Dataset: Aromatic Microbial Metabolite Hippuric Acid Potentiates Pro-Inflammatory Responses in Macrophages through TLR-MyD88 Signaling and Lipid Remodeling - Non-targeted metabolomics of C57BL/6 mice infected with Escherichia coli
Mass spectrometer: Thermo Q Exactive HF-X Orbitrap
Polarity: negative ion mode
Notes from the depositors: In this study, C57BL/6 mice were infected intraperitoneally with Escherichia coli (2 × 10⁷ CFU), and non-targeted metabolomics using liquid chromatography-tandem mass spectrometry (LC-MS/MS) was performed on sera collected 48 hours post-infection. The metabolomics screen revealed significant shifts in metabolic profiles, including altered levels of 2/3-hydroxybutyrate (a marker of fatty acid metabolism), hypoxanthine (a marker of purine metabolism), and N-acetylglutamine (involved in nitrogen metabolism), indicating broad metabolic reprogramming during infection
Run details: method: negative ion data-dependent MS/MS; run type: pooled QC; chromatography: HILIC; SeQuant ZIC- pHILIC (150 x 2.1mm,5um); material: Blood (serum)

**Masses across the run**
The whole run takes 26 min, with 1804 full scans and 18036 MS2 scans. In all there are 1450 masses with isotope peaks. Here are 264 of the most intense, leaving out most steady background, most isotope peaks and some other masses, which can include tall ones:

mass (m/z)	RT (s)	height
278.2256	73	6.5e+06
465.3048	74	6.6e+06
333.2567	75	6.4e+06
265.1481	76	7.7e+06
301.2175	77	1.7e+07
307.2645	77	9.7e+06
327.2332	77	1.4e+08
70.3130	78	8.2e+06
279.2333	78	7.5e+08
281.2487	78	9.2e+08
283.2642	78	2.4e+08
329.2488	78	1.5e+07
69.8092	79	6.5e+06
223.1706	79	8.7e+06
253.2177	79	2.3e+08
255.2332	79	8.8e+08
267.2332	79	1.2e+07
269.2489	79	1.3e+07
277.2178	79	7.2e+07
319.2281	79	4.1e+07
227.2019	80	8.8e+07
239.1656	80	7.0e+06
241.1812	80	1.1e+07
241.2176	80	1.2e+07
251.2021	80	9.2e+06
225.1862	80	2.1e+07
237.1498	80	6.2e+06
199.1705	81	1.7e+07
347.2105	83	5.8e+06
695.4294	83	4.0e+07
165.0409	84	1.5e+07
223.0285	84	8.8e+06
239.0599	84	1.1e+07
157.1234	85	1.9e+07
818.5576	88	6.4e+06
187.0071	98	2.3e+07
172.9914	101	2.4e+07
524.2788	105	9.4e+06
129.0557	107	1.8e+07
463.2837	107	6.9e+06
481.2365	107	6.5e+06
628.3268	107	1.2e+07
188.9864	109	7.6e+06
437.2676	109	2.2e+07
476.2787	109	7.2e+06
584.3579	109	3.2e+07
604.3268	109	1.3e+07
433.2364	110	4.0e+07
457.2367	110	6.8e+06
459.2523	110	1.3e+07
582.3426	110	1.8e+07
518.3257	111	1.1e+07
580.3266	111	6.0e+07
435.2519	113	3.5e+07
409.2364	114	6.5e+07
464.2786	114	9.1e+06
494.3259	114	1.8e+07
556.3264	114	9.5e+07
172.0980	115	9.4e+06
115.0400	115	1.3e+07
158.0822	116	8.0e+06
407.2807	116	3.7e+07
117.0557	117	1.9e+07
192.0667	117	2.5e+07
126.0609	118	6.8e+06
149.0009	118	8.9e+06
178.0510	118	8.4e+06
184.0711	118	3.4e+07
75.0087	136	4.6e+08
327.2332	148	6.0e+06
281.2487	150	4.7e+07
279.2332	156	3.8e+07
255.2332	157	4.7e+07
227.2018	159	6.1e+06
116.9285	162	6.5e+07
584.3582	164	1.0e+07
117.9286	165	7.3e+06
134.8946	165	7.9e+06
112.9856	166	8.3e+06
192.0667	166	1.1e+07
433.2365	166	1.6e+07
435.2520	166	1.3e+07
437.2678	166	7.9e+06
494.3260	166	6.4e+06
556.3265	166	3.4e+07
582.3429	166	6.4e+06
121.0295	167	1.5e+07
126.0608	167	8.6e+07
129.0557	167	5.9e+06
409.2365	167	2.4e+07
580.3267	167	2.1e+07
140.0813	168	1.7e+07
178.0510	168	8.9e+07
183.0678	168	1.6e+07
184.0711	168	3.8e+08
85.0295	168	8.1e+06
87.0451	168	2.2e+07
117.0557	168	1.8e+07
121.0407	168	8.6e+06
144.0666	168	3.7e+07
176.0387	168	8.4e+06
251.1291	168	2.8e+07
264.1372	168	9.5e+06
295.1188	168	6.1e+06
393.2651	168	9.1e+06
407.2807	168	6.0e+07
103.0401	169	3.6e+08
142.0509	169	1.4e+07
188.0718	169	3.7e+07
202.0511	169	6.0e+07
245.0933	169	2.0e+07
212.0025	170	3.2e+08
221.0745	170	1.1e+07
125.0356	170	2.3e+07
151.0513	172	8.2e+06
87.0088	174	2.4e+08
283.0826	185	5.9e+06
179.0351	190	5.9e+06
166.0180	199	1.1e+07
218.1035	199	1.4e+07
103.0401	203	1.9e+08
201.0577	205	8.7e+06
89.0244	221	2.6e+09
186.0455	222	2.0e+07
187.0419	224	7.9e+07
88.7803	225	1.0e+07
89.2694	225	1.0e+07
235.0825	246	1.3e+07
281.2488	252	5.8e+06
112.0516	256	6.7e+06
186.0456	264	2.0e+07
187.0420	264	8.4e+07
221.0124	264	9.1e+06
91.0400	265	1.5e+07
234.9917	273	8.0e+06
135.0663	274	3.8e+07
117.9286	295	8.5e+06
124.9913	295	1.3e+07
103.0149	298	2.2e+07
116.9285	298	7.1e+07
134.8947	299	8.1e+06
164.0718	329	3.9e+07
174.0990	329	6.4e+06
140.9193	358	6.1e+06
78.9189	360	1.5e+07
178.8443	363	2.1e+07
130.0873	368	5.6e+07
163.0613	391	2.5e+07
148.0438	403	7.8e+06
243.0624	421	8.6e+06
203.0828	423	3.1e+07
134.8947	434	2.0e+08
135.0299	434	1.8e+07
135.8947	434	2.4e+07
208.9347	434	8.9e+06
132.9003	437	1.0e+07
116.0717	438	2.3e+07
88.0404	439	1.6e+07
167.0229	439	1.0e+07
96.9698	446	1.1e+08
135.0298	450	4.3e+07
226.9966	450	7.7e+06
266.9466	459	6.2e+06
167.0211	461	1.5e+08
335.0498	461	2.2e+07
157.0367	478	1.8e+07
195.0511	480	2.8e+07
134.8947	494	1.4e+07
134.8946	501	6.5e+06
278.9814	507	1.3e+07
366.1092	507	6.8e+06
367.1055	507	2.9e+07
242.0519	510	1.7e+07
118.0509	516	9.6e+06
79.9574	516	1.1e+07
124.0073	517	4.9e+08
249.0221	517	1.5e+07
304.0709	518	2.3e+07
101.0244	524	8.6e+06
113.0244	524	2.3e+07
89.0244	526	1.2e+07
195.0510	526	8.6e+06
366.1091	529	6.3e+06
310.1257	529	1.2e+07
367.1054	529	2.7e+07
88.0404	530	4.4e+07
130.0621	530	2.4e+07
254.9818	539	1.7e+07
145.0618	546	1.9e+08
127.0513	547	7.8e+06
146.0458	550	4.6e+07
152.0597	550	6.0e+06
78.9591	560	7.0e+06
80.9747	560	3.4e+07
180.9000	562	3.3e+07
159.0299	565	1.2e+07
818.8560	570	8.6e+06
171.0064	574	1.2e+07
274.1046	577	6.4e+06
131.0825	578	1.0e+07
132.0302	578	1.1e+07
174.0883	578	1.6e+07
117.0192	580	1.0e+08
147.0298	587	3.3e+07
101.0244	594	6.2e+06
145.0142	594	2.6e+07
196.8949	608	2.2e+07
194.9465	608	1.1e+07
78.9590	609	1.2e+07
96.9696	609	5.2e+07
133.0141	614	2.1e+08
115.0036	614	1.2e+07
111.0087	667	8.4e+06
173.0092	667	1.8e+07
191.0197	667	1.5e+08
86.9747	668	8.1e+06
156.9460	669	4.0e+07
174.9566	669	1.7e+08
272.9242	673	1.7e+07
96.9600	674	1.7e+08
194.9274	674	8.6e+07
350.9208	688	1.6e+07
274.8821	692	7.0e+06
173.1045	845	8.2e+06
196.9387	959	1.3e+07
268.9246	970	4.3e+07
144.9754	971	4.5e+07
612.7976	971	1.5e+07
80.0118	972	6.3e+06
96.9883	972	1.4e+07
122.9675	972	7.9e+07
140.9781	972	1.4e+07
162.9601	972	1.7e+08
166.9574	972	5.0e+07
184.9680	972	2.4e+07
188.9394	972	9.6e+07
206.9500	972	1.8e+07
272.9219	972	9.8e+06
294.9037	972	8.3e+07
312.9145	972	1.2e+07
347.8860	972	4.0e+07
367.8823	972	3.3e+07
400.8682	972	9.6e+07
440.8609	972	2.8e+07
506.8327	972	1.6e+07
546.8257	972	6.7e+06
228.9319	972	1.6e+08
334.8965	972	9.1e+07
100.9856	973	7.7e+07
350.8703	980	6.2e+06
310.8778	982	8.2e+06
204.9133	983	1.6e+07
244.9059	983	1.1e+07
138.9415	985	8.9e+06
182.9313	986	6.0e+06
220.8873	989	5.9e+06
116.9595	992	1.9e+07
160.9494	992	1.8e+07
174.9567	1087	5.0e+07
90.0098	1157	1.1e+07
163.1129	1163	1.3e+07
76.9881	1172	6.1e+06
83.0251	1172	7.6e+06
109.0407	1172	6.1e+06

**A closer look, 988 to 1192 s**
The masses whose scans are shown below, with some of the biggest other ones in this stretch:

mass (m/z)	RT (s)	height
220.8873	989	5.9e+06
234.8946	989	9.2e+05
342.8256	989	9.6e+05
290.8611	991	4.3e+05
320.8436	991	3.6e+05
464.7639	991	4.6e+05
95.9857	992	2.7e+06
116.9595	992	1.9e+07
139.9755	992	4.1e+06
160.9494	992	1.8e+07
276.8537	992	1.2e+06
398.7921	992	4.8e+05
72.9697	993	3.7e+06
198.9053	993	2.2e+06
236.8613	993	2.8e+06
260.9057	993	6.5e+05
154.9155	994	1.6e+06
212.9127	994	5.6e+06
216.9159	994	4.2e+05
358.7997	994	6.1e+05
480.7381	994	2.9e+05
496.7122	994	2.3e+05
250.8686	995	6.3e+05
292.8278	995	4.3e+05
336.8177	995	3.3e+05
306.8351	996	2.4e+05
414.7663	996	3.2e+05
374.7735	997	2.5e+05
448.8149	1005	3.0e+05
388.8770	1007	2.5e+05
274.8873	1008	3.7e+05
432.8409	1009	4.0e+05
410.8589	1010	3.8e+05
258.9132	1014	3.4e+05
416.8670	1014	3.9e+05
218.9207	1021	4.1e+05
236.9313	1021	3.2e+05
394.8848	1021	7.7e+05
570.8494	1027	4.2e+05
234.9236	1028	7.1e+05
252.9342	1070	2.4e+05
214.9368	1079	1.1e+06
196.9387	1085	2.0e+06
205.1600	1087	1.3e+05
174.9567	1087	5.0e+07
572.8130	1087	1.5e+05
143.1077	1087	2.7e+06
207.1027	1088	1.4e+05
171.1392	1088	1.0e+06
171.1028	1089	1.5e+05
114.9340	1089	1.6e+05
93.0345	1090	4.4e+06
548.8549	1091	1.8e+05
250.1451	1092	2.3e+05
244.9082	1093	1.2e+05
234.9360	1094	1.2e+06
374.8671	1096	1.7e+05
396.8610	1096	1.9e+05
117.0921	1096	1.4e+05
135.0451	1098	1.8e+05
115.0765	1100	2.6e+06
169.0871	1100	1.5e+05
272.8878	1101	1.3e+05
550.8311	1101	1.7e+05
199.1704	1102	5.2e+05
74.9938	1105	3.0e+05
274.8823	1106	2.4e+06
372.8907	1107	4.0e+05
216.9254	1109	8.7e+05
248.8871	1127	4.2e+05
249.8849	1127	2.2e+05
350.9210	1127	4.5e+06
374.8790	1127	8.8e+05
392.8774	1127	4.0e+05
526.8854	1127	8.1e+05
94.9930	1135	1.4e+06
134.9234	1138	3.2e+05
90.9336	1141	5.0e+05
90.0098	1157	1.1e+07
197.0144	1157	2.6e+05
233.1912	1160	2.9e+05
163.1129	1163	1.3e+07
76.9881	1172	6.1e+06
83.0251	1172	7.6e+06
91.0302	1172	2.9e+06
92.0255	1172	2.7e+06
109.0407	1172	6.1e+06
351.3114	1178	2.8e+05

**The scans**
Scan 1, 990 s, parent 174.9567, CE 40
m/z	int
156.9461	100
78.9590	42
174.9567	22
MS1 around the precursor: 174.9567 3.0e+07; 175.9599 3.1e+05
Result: Likely Medronic acid, O=P(O)(O)CP(=O)(O)O (CH6O6P2, [M-H]-). Class: Organic phosphonic acids and derivatives.
Assigned peaks:
- 78.9590 O3P- metaphosphate
- 156.9461 CH3O5P2- (loss of H2O)
- 174.9567 CH5O6P2- precursor
Structure candidates for CH6O6P2 [M-H]-, most likely first:
- 0.81 Medronic acid, O=P(O)(O)CP(=O)(O)O
- 0.19 something else

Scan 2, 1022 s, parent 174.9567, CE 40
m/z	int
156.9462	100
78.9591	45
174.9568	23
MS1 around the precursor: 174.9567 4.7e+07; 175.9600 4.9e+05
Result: Likely Medronic acid, O=P(O)(O)CP(=O)(O)O (CH6O6P2, [M-H]-). Class: Organic phosphonic acids and derivatives.
Assigned peaks:
- 78.9591 O3P- metaphosphate
- 156.9462 CH3O5P2- (loss of H2O)
- 174.9568 CH5O6P2- precursor
Structure candidates for CH6O6P2 [M-H]-, most likely first:
- 0.81 Medronic acid, O=P(O)(O)CP(=O)(O)O
- 0.19 something else

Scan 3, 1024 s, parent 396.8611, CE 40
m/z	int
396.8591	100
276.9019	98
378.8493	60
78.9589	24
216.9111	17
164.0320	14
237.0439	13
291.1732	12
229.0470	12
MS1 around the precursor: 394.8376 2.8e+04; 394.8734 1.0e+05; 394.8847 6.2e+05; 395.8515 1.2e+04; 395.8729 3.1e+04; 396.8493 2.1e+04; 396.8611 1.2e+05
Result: Reads as inorganic or metal-containing ion.

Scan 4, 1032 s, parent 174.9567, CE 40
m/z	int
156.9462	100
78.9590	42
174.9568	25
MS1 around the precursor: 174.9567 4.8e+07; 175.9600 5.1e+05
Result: Likely Medronic acid, O=P(O)(O)CP(=O)(O)O (CH6O6P2, [M-H]-). Class: Organic phosphonic acids and derivatives.
Assigned peaks:
- 78.9590 O3P- metaphosphate
- 156.9462 CH3O5P2- (loss of H2O)
- 174.9568 CH5O6P2- precursor
Structure candidates for CH6O6P2 [M-H]-, most likely first:
- 0.81 Medronic acid, O=P(O)(O)CP(=O)(O)O
- 0.19 something else

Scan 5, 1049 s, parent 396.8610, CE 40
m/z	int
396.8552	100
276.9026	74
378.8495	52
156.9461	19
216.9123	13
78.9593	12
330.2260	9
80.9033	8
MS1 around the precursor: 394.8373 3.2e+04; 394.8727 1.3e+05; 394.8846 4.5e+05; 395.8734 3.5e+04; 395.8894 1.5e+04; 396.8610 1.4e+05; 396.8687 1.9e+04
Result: Reads as inorganic or metal-containing ion.

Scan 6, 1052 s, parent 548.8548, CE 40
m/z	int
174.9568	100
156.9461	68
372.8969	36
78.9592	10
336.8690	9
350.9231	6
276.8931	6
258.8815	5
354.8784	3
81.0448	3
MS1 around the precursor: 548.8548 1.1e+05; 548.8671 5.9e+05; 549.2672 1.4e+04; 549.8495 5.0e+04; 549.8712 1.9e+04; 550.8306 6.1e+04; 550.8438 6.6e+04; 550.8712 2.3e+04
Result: Reads as inorganic or metal-containing ion. The spectrum may be mixed.

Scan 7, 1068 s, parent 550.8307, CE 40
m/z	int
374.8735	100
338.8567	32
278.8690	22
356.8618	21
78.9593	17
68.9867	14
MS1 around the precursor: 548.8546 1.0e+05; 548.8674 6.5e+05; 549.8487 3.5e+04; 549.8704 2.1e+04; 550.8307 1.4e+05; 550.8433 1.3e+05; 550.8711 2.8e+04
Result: Reads as inorganic or metal-containing ion. The spectrum may be mixed.

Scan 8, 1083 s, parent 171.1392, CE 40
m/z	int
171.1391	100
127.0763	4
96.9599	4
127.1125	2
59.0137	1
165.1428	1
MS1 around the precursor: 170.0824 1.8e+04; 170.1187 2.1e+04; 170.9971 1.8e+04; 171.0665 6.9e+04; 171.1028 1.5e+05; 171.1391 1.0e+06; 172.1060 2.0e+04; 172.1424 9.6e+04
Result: Likely formula C10H20O2 ([M-H]-, ion C10H19O2-).
Assigned peaks:
- 59.0137 C2H3O2- (loss of C8H16)
- 127.0763 C7H11O2- (loss of C3H8)
- 127.1125 C8H15O- (loss of C2H4O)
- 171.1391 C10H19O2- precursor

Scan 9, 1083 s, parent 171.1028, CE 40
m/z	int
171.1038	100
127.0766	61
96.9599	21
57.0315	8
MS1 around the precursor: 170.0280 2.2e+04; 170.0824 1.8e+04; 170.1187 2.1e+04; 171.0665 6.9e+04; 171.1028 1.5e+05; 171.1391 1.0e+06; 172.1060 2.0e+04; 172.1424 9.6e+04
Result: Ion formula C9H15O3-; adduct and structure open.
Assigned peaks:
- 127.0766 C7H11O2- (loss of C2H4O)
- 171.1038 C9H15O3- precursor

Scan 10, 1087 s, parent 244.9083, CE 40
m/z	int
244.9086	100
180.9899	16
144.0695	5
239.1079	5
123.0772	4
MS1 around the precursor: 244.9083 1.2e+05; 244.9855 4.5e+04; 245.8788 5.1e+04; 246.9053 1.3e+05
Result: Ion formula probably C8Cl3N2O-.

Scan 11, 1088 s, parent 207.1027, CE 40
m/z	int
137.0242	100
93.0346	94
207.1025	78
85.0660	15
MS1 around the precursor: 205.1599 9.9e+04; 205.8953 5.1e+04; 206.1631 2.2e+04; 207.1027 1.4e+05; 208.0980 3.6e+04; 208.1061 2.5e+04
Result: Likely formula C12H16O3 ([M-H]-, ion C12H15O3-). Class: Benzene and substituted derivatives.
Assigned peaks:
- 85.0660 C5H9O- (loss of C7H6O2)
- 93.0346 C6H5O- (loss of C6H10O2)
- 137.0242 C7H5O3- (loss of C5H10)
- 207.1025 C12H15O3- precursor
Structure candidates for C12H16O3 [M-H]-, most likely first:
- 0.46 Isoamyl salicylate, CC(C)CCOC(=O)c1ccccc1O
- 0.21 Amyl salicylate, CCCCCOC(=O)c1ccccc1O
- 0.04 2-methylbutyl 2-hydroxybenzoate, CCC(C)COC(=O)c1ccccc1O
- 0.29 something else

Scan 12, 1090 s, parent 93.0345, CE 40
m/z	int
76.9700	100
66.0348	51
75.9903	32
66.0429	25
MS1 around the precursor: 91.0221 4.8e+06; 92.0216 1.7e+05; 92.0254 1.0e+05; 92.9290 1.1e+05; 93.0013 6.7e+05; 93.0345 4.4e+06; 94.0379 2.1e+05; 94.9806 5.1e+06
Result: Ion formula probably C6H5O-. May be an in-source fragment. Some main peaks are unassigned, so the spectrum may be mixed.

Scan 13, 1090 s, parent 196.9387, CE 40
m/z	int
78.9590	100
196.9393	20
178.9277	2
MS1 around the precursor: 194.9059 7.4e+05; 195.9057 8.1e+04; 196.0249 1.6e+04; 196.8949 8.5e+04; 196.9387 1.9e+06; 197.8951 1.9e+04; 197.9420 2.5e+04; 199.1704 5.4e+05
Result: Reads as inorganic or metal-containing ion.

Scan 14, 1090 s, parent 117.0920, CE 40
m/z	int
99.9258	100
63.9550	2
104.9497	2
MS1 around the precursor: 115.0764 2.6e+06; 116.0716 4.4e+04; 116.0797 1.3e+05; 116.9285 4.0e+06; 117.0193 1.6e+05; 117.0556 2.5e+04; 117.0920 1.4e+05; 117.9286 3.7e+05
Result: Ion formula probably C6H13O2-. The spectrum may be mixed.

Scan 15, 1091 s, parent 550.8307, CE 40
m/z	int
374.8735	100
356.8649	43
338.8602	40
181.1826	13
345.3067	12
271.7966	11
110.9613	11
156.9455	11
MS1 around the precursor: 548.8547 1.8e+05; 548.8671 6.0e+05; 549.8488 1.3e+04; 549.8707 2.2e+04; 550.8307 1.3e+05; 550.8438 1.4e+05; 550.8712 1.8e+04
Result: Reads as inorganic or metal-containing ion. The spectrum may be mixed.

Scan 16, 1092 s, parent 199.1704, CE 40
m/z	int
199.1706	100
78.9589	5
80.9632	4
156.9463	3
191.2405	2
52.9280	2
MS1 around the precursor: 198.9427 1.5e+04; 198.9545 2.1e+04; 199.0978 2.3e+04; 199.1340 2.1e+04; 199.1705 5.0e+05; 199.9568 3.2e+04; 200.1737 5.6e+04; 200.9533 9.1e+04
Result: Ion formula C12H23O2-; adduct and structure open.

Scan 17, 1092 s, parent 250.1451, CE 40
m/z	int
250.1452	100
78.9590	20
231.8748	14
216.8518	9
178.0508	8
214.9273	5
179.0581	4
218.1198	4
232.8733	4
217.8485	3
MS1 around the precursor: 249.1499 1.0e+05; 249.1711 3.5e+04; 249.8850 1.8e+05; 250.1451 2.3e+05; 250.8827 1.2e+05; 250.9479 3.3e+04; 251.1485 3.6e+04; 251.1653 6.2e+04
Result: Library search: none. Formula: undetermined. Losses from the precursor: CH4O to 218.1198.

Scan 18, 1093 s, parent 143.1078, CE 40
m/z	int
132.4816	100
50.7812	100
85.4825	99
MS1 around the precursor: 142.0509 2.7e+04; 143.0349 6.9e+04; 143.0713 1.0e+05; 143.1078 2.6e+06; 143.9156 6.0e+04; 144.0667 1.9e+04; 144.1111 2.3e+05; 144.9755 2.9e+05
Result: Ion formula probably C8H15O2-. This scan alone may not settle the call. Some main peaks are unassigned, so the spectrum may be mixed.

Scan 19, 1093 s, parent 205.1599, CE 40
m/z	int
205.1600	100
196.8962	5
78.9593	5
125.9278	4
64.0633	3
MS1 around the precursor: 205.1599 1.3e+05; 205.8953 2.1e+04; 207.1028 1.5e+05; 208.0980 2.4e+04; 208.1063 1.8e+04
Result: Ion formula probably C14H21O-.

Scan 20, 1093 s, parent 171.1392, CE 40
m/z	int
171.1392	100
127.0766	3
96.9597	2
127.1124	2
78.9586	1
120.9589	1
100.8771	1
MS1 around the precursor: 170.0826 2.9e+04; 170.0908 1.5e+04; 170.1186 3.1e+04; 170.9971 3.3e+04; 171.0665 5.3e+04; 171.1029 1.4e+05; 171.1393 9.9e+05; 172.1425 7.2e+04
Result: Likely formula C10H20O2 ([M-H]-, ion C10H19O2-).

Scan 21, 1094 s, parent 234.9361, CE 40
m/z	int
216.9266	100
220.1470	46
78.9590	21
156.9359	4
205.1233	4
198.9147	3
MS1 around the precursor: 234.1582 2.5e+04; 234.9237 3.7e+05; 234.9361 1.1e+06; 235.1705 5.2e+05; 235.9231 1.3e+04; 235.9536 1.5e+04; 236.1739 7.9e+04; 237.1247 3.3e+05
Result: Reads as inorganic or metal-containing ion.

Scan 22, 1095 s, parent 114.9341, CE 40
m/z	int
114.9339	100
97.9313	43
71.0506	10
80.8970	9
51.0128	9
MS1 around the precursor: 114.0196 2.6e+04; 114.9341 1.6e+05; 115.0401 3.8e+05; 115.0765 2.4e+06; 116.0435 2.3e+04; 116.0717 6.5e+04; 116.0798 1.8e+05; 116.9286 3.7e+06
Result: Reads as inorganic or metal-containing ion. The spectrum may be mixed.

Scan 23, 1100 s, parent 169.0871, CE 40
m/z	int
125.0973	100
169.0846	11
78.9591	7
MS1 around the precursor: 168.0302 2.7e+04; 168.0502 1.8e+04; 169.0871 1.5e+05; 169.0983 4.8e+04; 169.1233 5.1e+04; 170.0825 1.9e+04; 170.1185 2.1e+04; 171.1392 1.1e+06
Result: Likely formula C9H14O3 ([M-H]-, ion C9H13O3-).
Assigned peaks:
- 125.0973 C8H13O- (loss of CO2)

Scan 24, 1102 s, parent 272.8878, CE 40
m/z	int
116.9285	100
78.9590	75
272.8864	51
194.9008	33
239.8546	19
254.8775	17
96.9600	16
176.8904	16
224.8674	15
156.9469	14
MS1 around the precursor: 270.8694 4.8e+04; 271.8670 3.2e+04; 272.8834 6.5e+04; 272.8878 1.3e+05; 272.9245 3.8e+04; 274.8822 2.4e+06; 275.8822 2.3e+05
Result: Reads as inorganic or metal-containing ion.

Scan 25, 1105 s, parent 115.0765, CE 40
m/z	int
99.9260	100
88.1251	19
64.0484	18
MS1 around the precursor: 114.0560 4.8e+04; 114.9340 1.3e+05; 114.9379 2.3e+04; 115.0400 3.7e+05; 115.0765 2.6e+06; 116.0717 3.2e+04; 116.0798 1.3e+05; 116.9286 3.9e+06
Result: Ion formula C6H11O2-; adduct and structure open. Some main peaks are unassigned, so the spectrum may be mixed.

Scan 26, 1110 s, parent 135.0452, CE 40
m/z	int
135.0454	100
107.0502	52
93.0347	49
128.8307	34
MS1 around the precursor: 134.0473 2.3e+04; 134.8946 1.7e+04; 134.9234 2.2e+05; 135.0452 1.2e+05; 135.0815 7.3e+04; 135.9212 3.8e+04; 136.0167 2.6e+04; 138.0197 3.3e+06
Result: Likely formula C8H8O2 ([M-H]-, ion C8H7O2-).
Assigned peaks:
- 93.0347 C6H5O- (loss of C2H2O)
- 107.0502 C7H7O- (loss of CO)
- 135.0454 C8H7O2- precursor
Structure candidates for C8H8O2 [M-H]-, most likely first:
- 0.35 2'-Hydroxyacetophenone, CC(=O)c1ccccc1O
- 0.13 Phenylacetic acid, O=C(O)Cc1ccccc1
- 0.07 4-(oxiran-2-yl)phenol, Oc1ccc(C2CO2)cc1
- 0.45 something else

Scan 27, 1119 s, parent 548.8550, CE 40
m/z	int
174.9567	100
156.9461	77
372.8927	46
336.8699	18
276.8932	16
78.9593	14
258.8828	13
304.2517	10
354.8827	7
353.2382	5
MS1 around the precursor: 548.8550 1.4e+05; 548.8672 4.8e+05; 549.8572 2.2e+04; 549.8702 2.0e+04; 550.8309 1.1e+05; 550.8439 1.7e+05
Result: Reads as inorganic or metal-containing ion. The spectrum may be mixed.

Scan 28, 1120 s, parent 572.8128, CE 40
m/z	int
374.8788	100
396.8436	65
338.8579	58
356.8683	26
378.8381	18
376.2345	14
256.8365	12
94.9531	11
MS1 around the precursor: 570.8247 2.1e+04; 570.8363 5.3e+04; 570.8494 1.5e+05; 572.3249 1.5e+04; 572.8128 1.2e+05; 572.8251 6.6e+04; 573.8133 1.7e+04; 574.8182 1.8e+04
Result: Reads as inorganic or metal-containing ion.

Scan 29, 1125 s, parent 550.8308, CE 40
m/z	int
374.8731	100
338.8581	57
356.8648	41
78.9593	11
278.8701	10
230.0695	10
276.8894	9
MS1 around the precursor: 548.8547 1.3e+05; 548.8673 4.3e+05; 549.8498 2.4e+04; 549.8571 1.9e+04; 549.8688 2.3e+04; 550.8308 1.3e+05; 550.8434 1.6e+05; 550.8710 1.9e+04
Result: Reads as inorganic or metal-containing ion. The spectrum may be mixed.

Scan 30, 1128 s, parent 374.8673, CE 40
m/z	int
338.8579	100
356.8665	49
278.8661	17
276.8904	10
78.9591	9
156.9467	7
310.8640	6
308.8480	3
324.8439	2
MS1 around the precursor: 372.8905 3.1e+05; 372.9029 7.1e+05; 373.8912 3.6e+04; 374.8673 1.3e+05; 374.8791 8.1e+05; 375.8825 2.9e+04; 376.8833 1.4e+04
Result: Reads as inorganic or metal-containing ion. The spectrum may be mixed.

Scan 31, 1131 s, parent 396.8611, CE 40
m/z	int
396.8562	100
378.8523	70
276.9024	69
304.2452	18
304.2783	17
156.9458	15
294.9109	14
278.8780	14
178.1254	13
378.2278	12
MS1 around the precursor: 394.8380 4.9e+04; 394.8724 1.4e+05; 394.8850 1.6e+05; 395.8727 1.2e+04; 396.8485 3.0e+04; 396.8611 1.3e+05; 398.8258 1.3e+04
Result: Reads as inorganic or metal-containing ion. This scan alone may not settle the call.

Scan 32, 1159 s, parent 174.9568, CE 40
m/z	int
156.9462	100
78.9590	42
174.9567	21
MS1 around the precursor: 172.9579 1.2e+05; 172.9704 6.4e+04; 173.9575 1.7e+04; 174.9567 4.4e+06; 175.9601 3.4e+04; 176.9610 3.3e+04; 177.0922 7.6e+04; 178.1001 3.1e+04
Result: Likely Medronic acid, O=P(O)(O)CP(=O)(O)O (CH6O6P2, [M-H]-). Class: Organic phosphonic acids and derivatives.
Assigned peaks:
- 78.9590 O3P- metaphosphate
- 156.9462 CH3O5P2- (loss of H2O)
- 174.9567 CH5O6P2- precursor
Structure candidates for CH6O6P2 [M-H]-, most likely first:
- 0.81 Medronic acid, O=P(O)(O)CP(=O)(O)O
- 0.19 something else

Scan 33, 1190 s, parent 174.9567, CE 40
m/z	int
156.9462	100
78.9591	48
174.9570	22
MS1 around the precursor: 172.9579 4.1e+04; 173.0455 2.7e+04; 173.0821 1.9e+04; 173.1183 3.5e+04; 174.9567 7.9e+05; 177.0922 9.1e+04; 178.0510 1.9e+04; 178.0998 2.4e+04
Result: Tentatively Medronic acid, O=P(O)(O)CP(=O)(O)O (CH6O6P2, [M-H]-). Class: Organic phosphonic acids and derivatives.
Assigned peaks:
- 78.9591 O3P- (loss of CH5O3P)
- 156.9462 CH3O5P2- (loss of H2O)
- 174.9570 CH5O6P2- precursor
Structure candidates for CH6O6P2 [M-H]-, most likely first:
- 0.57 Medronic acid, O=P(O)(O)CP(=O)(O)O
- 0.04 [hydroxy(hydroxymethyl)phosphoryl]phosphonic acid, O=P(O)(O)P(=O)(O)CO
- 0.39 something else

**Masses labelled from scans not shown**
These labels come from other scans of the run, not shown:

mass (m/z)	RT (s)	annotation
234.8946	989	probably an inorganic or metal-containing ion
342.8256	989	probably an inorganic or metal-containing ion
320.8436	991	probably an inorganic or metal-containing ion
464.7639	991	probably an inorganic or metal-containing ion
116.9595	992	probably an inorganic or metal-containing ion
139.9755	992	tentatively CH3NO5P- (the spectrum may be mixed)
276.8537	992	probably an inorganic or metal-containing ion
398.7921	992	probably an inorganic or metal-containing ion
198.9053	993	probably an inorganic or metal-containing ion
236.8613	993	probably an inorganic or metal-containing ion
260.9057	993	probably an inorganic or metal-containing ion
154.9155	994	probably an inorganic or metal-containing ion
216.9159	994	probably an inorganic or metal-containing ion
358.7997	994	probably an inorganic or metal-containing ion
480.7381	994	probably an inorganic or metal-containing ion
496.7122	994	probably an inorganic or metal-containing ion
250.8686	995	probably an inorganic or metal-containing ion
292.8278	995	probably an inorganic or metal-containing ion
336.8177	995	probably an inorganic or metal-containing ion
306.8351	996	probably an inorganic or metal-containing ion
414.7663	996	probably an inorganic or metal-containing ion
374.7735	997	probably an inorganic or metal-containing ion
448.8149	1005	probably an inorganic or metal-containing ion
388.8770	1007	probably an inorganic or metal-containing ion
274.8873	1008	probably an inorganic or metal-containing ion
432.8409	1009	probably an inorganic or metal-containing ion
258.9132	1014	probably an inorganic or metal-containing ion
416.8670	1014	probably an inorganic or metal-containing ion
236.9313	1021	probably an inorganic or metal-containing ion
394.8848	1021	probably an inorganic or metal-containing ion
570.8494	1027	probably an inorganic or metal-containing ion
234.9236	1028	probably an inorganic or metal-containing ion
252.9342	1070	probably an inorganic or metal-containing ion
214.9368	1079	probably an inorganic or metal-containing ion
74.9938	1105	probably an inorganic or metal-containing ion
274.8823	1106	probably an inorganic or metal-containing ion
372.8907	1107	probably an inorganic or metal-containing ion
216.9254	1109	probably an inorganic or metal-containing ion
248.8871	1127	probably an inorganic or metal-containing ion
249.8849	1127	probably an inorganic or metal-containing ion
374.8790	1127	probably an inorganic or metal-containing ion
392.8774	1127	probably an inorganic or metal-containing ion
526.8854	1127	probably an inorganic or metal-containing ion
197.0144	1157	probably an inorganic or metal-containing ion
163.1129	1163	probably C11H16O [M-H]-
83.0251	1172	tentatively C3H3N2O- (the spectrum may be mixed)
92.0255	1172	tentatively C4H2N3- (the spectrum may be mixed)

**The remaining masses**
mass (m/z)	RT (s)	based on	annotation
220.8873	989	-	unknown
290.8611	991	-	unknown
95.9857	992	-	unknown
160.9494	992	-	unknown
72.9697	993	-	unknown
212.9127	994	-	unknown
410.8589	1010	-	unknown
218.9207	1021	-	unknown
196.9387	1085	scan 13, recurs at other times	probably an inorganic or metal-containing ion (perhaps background, or a peak's tail)
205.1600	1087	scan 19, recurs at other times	tentatively C14H21O- (perhaps background, or a peak's tail)
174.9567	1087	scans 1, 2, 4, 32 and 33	likely Medronic acid, CH6O6P2 [M-H]-
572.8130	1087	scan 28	probably an inorganic or metal-containing ion
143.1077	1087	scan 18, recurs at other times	tentatively C8H15O2- (the spectrum may be mixed) (perhaps background, or a peak's tail)
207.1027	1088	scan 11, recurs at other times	probably C12H16O3 [M-H]- (perhaps background, or a peak's tail)
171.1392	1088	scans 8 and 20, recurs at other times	probably C10H20O2 [M-H]- (perhaps background, or a peak's tail)
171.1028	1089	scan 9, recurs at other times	C9H15O3- (perhaps background, or a peak's tail)
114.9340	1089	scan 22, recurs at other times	probably an inorganic or metal-containing ion (perhaps background, or a peak's tail)
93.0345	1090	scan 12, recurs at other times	tentatively C6H5O- (the spectrum may be mixed) (perhaps background, or a peak's tail)
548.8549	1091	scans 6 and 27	probably an inorganic or metal-containing ion
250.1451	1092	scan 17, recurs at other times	unknown (perhaps background, or a peak's tail)
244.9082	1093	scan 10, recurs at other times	tentatively C8Cl3N2O- (perhaps background, or a peak's tail)
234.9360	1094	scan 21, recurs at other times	probably an inorganic or metal-containing ion (perhaps background, or a peak's tail)
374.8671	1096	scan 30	probably an inorganic or metal-containing ion
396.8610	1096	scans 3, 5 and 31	probably an inorganic or metal-containing ion
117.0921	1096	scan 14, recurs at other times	tentatively C6H13O2- (the spectrum may be mixed) (perhaps background, or a peak's tail)
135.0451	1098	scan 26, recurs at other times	probably C8H8O2 [M-H]- (perhaps background, or a peak's tail)
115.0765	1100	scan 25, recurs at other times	probably C6H11O2- (the spectrum may be mixed) (perhaps background, or a peak's tail)
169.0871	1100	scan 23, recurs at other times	probably C9H14O3 [M-H]- (perhaps background, or a peak's tail)
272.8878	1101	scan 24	probably an inorganic or metal-containing ion
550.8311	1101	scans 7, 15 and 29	probably an inorganic or metal-containing ion
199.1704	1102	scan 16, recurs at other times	probably C12H23O2- (perhaps background, or a peak's tail)
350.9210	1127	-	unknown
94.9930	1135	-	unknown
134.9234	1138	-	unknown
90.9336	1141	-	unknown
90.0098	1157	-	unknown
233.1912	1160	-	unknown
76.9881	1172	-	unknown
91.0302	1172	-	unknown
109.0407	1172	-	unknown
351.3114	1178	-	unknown